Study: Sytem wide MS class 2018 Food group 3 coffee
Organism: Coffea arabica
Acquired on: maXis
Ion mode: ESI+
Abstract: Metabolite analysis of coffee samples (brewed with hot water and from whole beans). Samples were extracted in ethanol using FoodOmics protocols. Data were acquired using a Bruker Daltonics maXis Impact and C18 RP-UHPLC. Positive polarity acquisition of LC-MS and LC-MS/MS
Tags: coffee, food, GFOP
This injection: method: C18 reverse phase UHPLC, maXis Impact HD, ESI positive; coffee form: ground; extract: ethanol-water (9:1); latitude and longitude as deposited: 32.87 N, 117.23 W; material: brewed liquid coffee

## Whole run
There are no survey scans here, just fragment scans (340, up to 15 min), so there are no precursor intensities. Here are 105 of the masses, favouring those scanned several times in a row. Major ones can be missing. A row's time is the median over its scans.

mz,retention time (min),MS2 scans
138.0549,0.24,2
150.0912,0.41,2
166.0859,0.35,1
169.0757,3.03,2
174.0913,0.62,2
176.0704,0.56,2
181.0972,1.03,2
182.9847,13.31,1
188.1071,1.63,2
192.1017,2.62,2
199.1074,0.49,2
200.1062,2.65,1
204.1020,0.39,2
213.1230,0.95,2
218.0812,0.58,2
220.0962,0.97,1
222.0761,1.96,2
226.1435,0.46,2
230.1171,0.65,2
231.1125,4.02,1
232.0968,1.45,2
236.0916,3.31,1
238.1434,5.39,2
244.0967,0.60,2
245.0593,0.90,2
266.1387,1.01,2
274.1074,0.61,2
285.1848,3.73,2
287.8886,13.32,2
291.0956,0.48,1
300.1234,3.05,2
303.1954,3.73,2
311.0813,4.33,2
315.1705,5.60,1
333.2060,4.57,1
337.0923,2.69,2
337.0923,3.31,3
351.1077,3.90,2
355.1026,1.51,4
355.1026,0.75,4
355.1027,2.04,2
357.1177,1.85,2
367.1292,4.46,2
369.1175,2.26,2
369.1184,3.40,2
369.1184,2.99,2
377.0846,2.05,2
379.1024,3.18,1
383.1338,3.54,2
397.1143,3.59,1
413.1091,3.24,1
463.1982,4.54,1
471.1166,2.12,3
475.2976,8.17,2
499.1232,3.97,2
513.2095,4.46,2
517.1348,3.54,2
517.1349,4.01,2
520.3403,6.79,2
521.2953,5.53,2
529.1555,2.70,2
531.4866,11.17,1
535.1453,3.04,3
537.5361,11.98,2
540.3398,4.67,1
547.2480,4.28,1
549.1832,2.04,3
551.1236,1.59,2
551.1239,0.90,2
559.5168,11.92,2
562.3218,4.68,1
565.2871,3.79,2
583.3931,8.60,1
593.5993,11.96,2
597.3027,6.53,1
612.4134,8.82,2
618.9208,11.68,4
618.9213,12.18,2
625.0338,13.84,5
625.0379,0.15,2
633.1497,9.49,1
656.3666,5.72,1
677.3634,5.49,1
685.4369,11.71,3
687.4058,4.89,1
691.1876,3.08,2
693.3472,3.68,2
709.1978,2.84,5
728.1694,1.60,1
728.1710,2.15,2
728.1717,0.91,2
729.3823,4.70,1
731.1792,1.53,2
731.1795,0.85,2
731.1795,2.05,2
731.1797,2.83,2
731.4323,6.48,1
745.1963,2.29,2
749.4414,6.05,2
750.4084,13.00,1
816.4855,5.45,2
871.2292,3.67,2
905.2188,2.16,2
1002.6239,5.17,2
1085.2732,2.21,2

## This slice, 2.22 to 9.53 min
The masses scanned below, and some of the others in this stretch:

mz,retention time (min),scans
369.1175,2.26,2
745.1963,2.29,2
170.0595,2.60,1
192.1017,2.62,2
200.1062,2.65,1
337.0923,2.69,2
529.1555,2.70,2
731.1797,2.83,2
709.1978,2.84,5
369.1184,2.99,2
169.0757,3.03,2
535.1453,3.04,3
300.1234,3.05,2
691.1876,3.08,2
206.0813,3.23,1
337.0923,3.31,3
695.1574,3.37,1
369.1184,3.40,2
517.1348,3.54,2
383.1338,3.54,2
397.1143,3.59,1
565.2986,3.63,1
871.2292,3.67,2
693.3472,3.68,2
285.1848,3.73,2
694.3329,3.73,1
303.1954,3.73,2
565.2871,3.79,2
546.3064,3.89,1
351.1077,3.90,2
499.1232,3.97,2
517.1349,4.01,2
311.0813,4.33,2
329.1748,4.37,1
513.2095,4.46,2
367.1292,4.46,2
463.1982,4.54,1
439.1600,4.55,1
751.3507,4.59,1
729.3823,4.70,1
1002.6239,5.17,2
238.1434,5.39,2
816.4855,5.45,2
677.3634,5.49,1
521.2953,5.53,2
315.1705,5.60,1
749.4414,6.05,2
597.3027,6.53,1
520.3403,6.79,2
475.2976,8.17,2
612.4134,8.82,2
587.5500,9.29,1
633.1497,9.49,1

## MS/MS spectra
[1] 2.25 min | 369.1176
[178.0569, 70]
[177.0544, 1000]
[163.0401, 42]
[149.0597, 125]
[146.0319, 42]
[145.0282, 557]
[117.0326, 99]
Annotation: Fragment formulas: 177.0544 C10H9O3+, 149.0597 C9H9O2+, 145.0282 C9H5O2+, 117.0326 C8H5O+. [M+H]+ of C17H20O9: 3-O-Feruloylquinic acid, COc1cc(C=CC(=O)OC2CC(O)(C(=O)O)CC(O)C2O)ccc1O, or an isomer much like it. Likely class: Organooxygen compounds.
Possible structures for C17H20O9 [M+H]+ (probability):
3-O-Feruloylquinic acid, COc1cc(C=CC(=O)OC2CC(O)(C(=O)O)CC(O)C2O)ccc1O 34%
COc1ccc(C=CC(=O)OC2CC(O)(C(=O)O)CC(O)C2O)cc1O 8%
4-Feruloylquinic acid, COc1cc(C=CC(=O)OC2C(O)CC(O)(C(=O)O)CC2O)ccc1O 4%
something else 54%

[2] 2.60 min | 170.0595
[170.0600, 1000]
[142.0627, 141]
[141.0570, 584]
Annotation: Tentative composition C11H8NO+.

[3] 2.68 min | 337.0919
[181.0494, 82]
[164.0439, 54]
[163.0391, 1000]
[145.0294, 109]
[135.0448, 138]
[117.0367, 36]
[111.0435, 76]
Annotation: Assigned product ions: 181.0494 C9H9O4+, 163.0391 C9H7O3+, 135.0448 C8H7O2+, 111.0435 C6H7O2+. Likely formula C16H16O8 ([M+H]+, ion C16H17O8+). Likely class: Cinnamic acids and derivatives.
Possible structures for C16H16O8 [M+H]+ (probability):
Dactylifric acid, O=C(C=Cc1ccc(O)c(O)c1)OC1C=C(C(=O)O)CC(O)C1O 14%
3-Caffeoylquinic acid lactone, O=C(C=Cc1ccc(O)c(O)c1)OC1CC2(O)CC(OC2=O)C1O 9%
4-o-caffeoylshikimic acid, O=C(C=Cc1ccc(O)c(O)c1)OC1C(O)C=C(C(=O)O)CC1O 7%
O=C(C=Cc1ccc(O)c(O)c1)OC12CC(O)C(O)C(C1)OC2=O 5%
something else 65%

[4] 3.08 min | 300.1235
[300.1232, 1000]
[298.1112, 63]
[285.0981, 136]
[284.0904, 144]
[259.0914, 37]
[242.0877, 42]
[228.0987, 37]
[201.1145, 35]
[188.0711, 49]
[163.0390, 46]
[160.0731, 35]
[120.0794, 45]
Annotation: Assigned product ions: 284.0904 C16H14NO4+, 188.0711 C11H10NO2+. Composition C17H18NO4+; not identified further.

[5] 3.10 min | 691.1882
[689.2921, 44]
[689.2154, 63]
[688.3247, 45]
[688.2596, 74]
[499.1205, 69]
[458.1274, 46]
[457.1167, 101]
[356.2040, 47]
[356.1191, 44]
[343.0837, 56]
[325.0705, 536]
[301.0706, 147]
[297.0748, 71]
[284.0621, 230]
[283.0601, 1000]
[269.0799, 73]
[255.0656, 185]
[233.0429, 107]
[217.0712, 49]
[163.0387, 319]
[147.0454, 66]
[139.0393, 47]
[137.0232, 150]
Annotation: Tentative composition C32H35O17+.

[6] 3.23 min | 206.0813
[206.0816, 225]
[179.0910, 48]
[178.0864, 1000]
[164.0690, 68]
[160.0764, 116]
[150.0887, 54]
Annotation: Mass differences fit CO to 178.0864, CH2O2 to 160.0764. Assigned product ions: 178.0864 C10H12NO2+, 160.0764 C10H10NO+. Likely formula C11H11NO3 ([M+H]+, ion C11H12NO3+).

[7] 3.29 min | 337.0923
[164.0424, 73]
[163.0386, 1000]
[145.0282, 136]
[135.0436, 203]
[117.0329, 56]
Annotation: Assigned ions: 163.0386 C9H7O3+, 145.0282 C9H5O2+, 135.0436 C8H7O2+, 117.0329 C8H5O+. Likely formula C16H16O8 ([M+H]+, ion C16H17O8+). Likely class: Cinnamic acids and derivatives.
Possible structures for C16H16O8 [M+H]+ (probability):
Dactylifric acid, O=C(C=Cc1ccc(O)c(O)c1)OC1C=C(C(=O)O)CC(O)C1O 14%
3-Caffeoylquinic acid lactone, O=C(C=Cc1ccc(O)c(O)c1)OC1CC2(O)CC(OC2=O)C1O 9%
4-o-caffeoylshikimic acid, O=C(C=Cc1ccc(O)c(O)c1)OC1C(O)C=C(C(=O)O)CC1O 7%
O=C(C=Cc1ccc(O)c(O)c1)OC12CC(O)C(O)C(C1)OC2=O 5%
something else 65%

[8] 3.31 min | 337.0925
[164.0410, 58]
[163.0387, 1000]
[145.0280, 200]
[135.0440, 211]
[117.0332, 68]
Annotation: Fragment formulas: 163.0387 C9H7O3+, 135.0440 C8H7O2+. Likely formula C16H16O8 ([M+H]+, ion C16H17O8+). Likely class: Cinnamic acids and derivatives.
Possible structures for C16H16O8 [M+H]+ (probability):
Dactylifric acid, O=C(C=Cc1ccc(O)c(O)c1)OC1C=C(C(=O)O)CC(O)C1O 14%
3-Caffeoylquinic acid lactone, O=C(C=Cc1ccc(O)c(O)c1)OC1CC2(O)CC(OC2=O)C1O 9%
4-o-caffeoylshikimic acid, O=C(C=Cc1ccc(O)c(O)c1)OC1C(O)C=C(C(=O)O)CC1O 7%
O=C(C=Cc1ccc(O)c(O)c1)OC12CC(O)C(O)C(C1)OC2=O 5%
something else 65%

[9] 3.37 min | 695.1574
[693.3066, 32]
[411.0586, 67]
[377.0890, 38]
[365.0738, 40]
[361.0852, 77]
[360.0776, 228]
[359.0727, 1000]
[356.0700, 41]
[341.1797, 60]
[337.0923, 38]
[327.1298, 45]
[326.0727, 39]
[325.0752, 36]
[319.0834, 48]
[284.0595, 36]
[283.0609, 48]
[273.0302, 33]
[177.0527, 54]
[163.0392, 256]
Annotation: Comes out with scan 7, and together they fit one molecule, C16H16O8, as [M+H]+ there and [2M+Na]+ here. That would make the ion C32H32NaO16+.

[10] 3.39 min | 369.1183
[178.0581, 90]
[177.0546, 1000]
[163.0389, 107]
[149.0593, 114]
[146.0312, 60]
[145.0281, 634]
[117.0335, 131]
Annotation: Fragments: 177.0546 C10H9O3+, 145.0281 C9H5O2+. [M+H]+ of C17H20O9: 3-O-Feruloylquinic acid, COc1cc(C=CC(=O)OC2CC(O)(C(=O)O)CC(O)C2O)ccc1O, or an isomer much like it. Likely class: Organooxygen compounds.
Possible structures for C17H20O9 [M+H]+ (probability):
3-O-Feruloylquinic acid, COc1cc(C=CC(=O)OC2CC(O)(C(=O)O)CC(O)C2O)ccc1O 36%
COc1ccc(C=CC(=O)OC2CC(O)(C(=O)O)CC(O)C2O)cc1O 8%
4-Feruloylquinic acid, COc1cc(C=CC(=O)OC2C(O)CC(O)(C(=O)O)CC2O)ccc1O 4%
something else 52%

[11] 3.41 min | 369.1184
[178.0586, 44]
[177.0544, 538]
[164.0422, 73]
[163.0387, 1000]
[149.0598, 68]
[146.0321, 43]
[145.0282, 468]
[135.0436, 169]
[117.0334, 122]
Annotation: Peaks explained: 177.0544 C10H9O3+, 163.0387 C9H7O3+. [M+H]+ of C17H20O9: 3-O-Feruloylquinic acid, COc1cc(C=CC(=O)OC2CC(O)(C(=O)O)CC(O)C2O)ccc1O, or an isomer much like it. Likely class: Organooxygen compounds.
Possible structures for C17H20O9 [M+H]+ (probability):
3-O-Feruloylquinic acid, COc1cc(C=CC(=O)OC2CC(O)(C(=O)O)CC(O)C2O)ccc1O 36%
COc1ccc(C=CC(=O)OC2CC(O)(C(=O)O)CC(O)C2O)cc1O 8%
4-Feruloylquinic acid, COc1cc(C=CC(=O)OC2C(O)CC(O)(C(=O)O)CC2O)ccc1O 4%
something else 52%

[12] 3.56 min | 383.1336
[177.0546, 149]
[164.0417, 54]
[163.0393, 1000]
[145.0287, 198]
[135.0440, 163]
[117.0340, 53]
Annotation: Likely formula C18H22O9 ([M+H]+, ion C18H23O9+).
Possible structures for C18H22O9 [M+H]+ (probability):
Ethyl chlorogenate, CCOC(=O)C1(O)CC(O)C(O)C(OC(=O)C=Cc2ccc(O)c(O)c2)C1 44%
Ethyl 4-O-caffeoylquinate, CCOC(=O)C1(O)CC(O)C(OC(=O)C=Cc2ccc(O)c(O)c2)C(O)C1 6%
COC(=O)C1(O)CC(O)C(OC(=O)C=Cc2ccc(O)c(OC)c2)C(O)C1 3%
something else 47%

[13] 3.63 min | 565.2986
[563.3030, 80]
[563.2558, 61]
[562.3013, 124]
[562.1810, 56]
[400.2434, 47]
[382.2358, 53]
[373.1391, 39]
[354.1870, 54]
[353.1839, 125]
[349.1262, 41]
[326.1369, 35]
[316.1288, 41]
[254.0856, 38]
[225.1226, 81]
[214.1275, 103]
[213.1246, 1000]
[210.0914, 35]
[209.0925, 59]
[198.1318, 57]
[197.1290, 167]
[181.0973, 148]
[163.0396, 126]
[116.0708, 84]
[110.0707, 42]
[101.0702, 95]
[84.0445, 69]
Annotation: Fragments: 225.1226 C11H17N2O3+, 197.1290 C10H17N2O2+, 181.0973 C9H13N2O2+, 163.0396 C9H7O3+, 116.0708 C5H10NO2+, 101.0702 C4H9N2O+. Likely formula C26H40N6O8 ([M+H]+, ion C26H41N6O8+).

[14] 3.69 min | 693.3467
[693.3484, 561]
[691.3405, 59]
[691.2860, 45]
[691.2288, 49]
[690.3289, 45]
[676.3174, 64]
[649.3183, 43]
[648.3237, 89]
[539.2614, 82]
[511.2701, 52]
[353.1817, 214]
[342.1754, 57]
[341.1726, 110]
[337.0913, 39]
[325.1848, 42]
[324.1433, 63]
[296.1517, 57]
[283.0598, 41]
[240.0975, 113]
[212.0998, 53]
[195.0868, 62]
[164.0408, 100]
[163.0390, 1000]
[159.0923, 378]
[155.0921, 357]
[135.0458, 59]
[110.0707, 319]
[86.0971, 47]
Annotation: Fragments: 341.1726 C17H21N6O2+, 240.0975 C10H14N3O4+, 163.0390 C9H7O3+, 159.0923 C10H11N2+, 155.0921 C6H11N4O+, 110.0707 C5H8N3+. Likely formula C33H44N10O7 ([M+H]+, ion C33H45N10O7+). Likely class: Polypeptides.

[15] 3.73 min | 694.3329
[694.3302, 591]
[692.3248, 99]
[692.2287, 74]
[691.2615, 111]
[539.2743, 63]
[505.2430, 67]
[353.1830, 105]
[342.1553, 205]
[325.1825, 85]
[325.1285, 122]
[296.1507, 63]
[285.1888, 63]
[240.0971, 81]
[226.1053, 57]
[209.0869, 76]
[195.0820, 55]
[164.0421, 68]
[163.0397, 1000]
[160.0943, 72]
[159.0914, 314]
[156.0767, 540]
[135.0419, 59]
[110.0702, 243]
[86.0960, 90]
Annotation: Fragment formulas: 163.0397 C9H7O3+, 156.0767 C6H10N3O2+. Tentative composition C33H44N9O8+.

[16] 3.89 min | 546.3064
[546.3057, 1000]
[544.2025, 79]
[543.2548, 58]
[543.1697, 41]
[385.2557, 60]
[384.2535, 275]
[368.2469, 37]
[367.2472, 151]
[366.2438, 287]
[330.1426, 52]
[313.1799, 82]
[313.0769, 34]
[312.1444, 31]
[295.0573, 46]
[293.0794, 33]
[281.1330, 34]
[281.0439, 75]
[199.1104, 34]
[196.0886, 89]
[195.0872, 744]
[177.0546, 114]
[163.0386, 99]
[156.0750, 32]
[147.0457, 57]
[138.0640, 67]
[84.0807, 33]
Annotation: Mass differences fit C6H10O5 to 384.2535, C6H12O6 to 366.2438.

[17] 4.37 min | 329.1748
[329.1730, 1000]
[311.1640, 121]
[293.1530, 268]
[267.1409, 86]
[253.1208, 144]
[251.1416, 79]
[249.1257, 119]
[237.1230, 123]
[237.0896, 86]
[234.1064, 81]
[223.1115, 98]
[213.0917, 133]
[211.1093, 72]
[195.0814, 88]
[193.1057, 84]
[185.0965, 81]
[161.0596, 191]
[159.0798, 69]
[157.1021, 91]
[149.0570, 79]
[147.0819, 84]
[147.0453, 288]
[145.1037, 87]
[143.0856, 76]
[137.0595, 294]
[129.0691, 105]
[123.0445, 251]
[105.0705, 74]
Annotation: Mass differences fit H2O to 311.1640, 2 H2O to 293.1530. Small ions: 143.0856 C11H11+, 129.0691 C10H9+, 123.0445 C7H7O2+, 105.0705 C8H9+.

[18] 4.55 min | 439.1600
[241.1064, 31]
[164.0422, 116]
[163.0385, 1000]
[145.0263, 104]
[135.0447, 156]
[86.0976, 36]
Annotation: Assigned ions: 163.0385 C9H7O3+, 135.0447 C8H7O2+. Likely formula C21H26O10 ([M+H]+, ion C21H27O10+).

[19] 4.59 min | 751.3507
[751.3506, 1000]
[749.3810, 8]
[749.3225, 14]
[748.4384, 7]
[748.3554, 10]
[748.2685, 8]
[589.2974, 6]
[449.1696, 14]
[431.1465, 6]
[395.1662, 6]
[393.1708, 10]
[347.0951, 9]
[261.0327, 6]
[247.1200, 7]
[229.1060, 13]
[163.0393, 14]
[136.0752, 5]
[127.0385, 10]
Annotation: Mass differences fit C6H10O5 to 589.2974. Assigned product ions: 229.1060 C11H17O5+, 163.0393 C9H7O3+, 127.0385 C6H7O3+. Tentative composition C36H56NaO15+.

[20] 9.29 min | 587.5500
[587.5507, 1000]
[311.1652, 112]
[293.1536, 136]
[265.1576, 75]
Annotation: Tentative composition C36H72N2NaO2+. Another ion of the same compound would help confirm this.

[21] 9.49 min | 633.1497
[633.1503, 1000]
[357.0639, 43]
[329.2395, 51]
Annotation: Likely siloxane background ion. This scan alone may not settle the call.

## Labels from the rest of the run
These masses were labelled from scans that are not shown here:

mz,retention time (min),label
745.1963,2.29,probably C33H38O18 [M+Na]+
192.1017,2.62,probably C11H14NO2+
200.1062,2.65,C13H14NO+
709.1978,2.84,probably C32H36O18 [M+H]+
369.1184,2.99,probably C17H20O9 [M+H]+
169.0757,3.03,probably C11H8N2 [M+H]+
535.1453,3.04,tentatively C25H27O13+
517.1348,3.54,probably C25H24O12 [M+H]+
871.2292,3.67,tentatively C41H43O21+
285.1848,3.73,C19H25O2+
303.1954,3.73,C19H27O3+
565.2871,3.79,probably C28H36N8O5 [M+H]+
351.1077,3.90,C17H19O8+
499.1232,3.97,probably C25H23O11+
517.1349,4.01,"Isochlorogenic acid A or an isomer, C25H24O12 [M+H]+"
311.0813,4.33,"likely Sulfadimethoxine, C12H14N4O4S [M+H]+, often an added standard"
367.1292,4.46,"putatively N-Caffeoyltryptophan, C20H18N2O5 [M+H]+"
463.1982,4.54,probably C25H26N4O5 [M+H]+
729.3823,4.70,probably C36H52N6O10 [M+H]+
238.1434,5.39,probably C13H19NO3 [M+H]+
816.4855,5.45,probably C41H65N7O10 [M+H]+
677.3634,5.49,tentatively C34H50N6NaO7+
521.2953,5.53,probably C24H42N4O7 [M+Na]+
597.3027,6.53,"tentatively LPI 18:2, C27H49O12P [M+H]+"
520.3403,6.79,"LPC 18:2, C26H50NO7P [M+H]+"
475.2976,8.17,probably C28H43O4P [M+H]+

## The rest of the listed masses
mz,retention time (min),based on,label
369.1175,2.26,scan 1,"3-O-Feruloylquinic acid or an isomer, C17H20O9 [M+H]+"
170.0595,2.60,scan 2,tentatively C11H8NO+
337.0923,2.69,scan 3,probably C16H16O8 [M+H]+
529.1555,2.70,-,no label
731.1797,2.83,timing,probably [M+Na]+ of the molecule that gives 709.1978 (C32H36O18)
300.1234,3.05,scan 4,C17H18NO4+
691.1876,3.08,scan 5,tentatively C32H35O17+
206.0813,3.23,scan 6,probably C11H11NO3 [M+H]+
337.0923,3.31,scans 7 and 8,probably C16H16O8 [M+H]+
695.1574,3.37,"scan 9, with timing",probably [2M+Na]+ of the molecule that gives 337.0923 (C16H16O8)
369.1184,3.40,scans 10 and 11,"3-O-Feruloylquinic acid or an isomer, C17H20O9 [M+H]+"
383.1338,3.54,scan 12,probably C18H22O9 [M+H]+
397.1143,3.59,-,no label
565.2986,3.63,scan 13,probably C26H40N6O8 [M+H]+
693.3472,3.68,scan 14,probably C33H44N10O7 [M+H]+
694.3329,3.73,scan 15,tentatively C33H44N9O8+
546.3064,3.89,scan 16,no label
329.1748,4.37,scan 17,no label
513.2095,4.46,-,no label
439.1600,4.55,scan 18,probably C21H26O10 [M+H]+
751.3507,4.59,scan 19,tentatively C36H56NaO15+
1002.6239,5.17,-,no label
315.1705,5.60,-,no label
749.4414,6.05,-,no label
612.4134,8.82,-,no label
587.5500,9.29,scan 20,tentatively C36H72N2NaO2+
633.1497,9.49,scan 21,probably a siloxane background ion

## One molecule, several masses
- At 2.84 min, 2 masses probably come from one molecule, C32H36O18: 709.1978 [M+H]+ and 731.1797 [M+Na]+.
- At 3.31 min, 2 masses probably come from one molecule, C16H16O8: 337.0923 [M+H]+ and 695.1574 [2M+Na]+.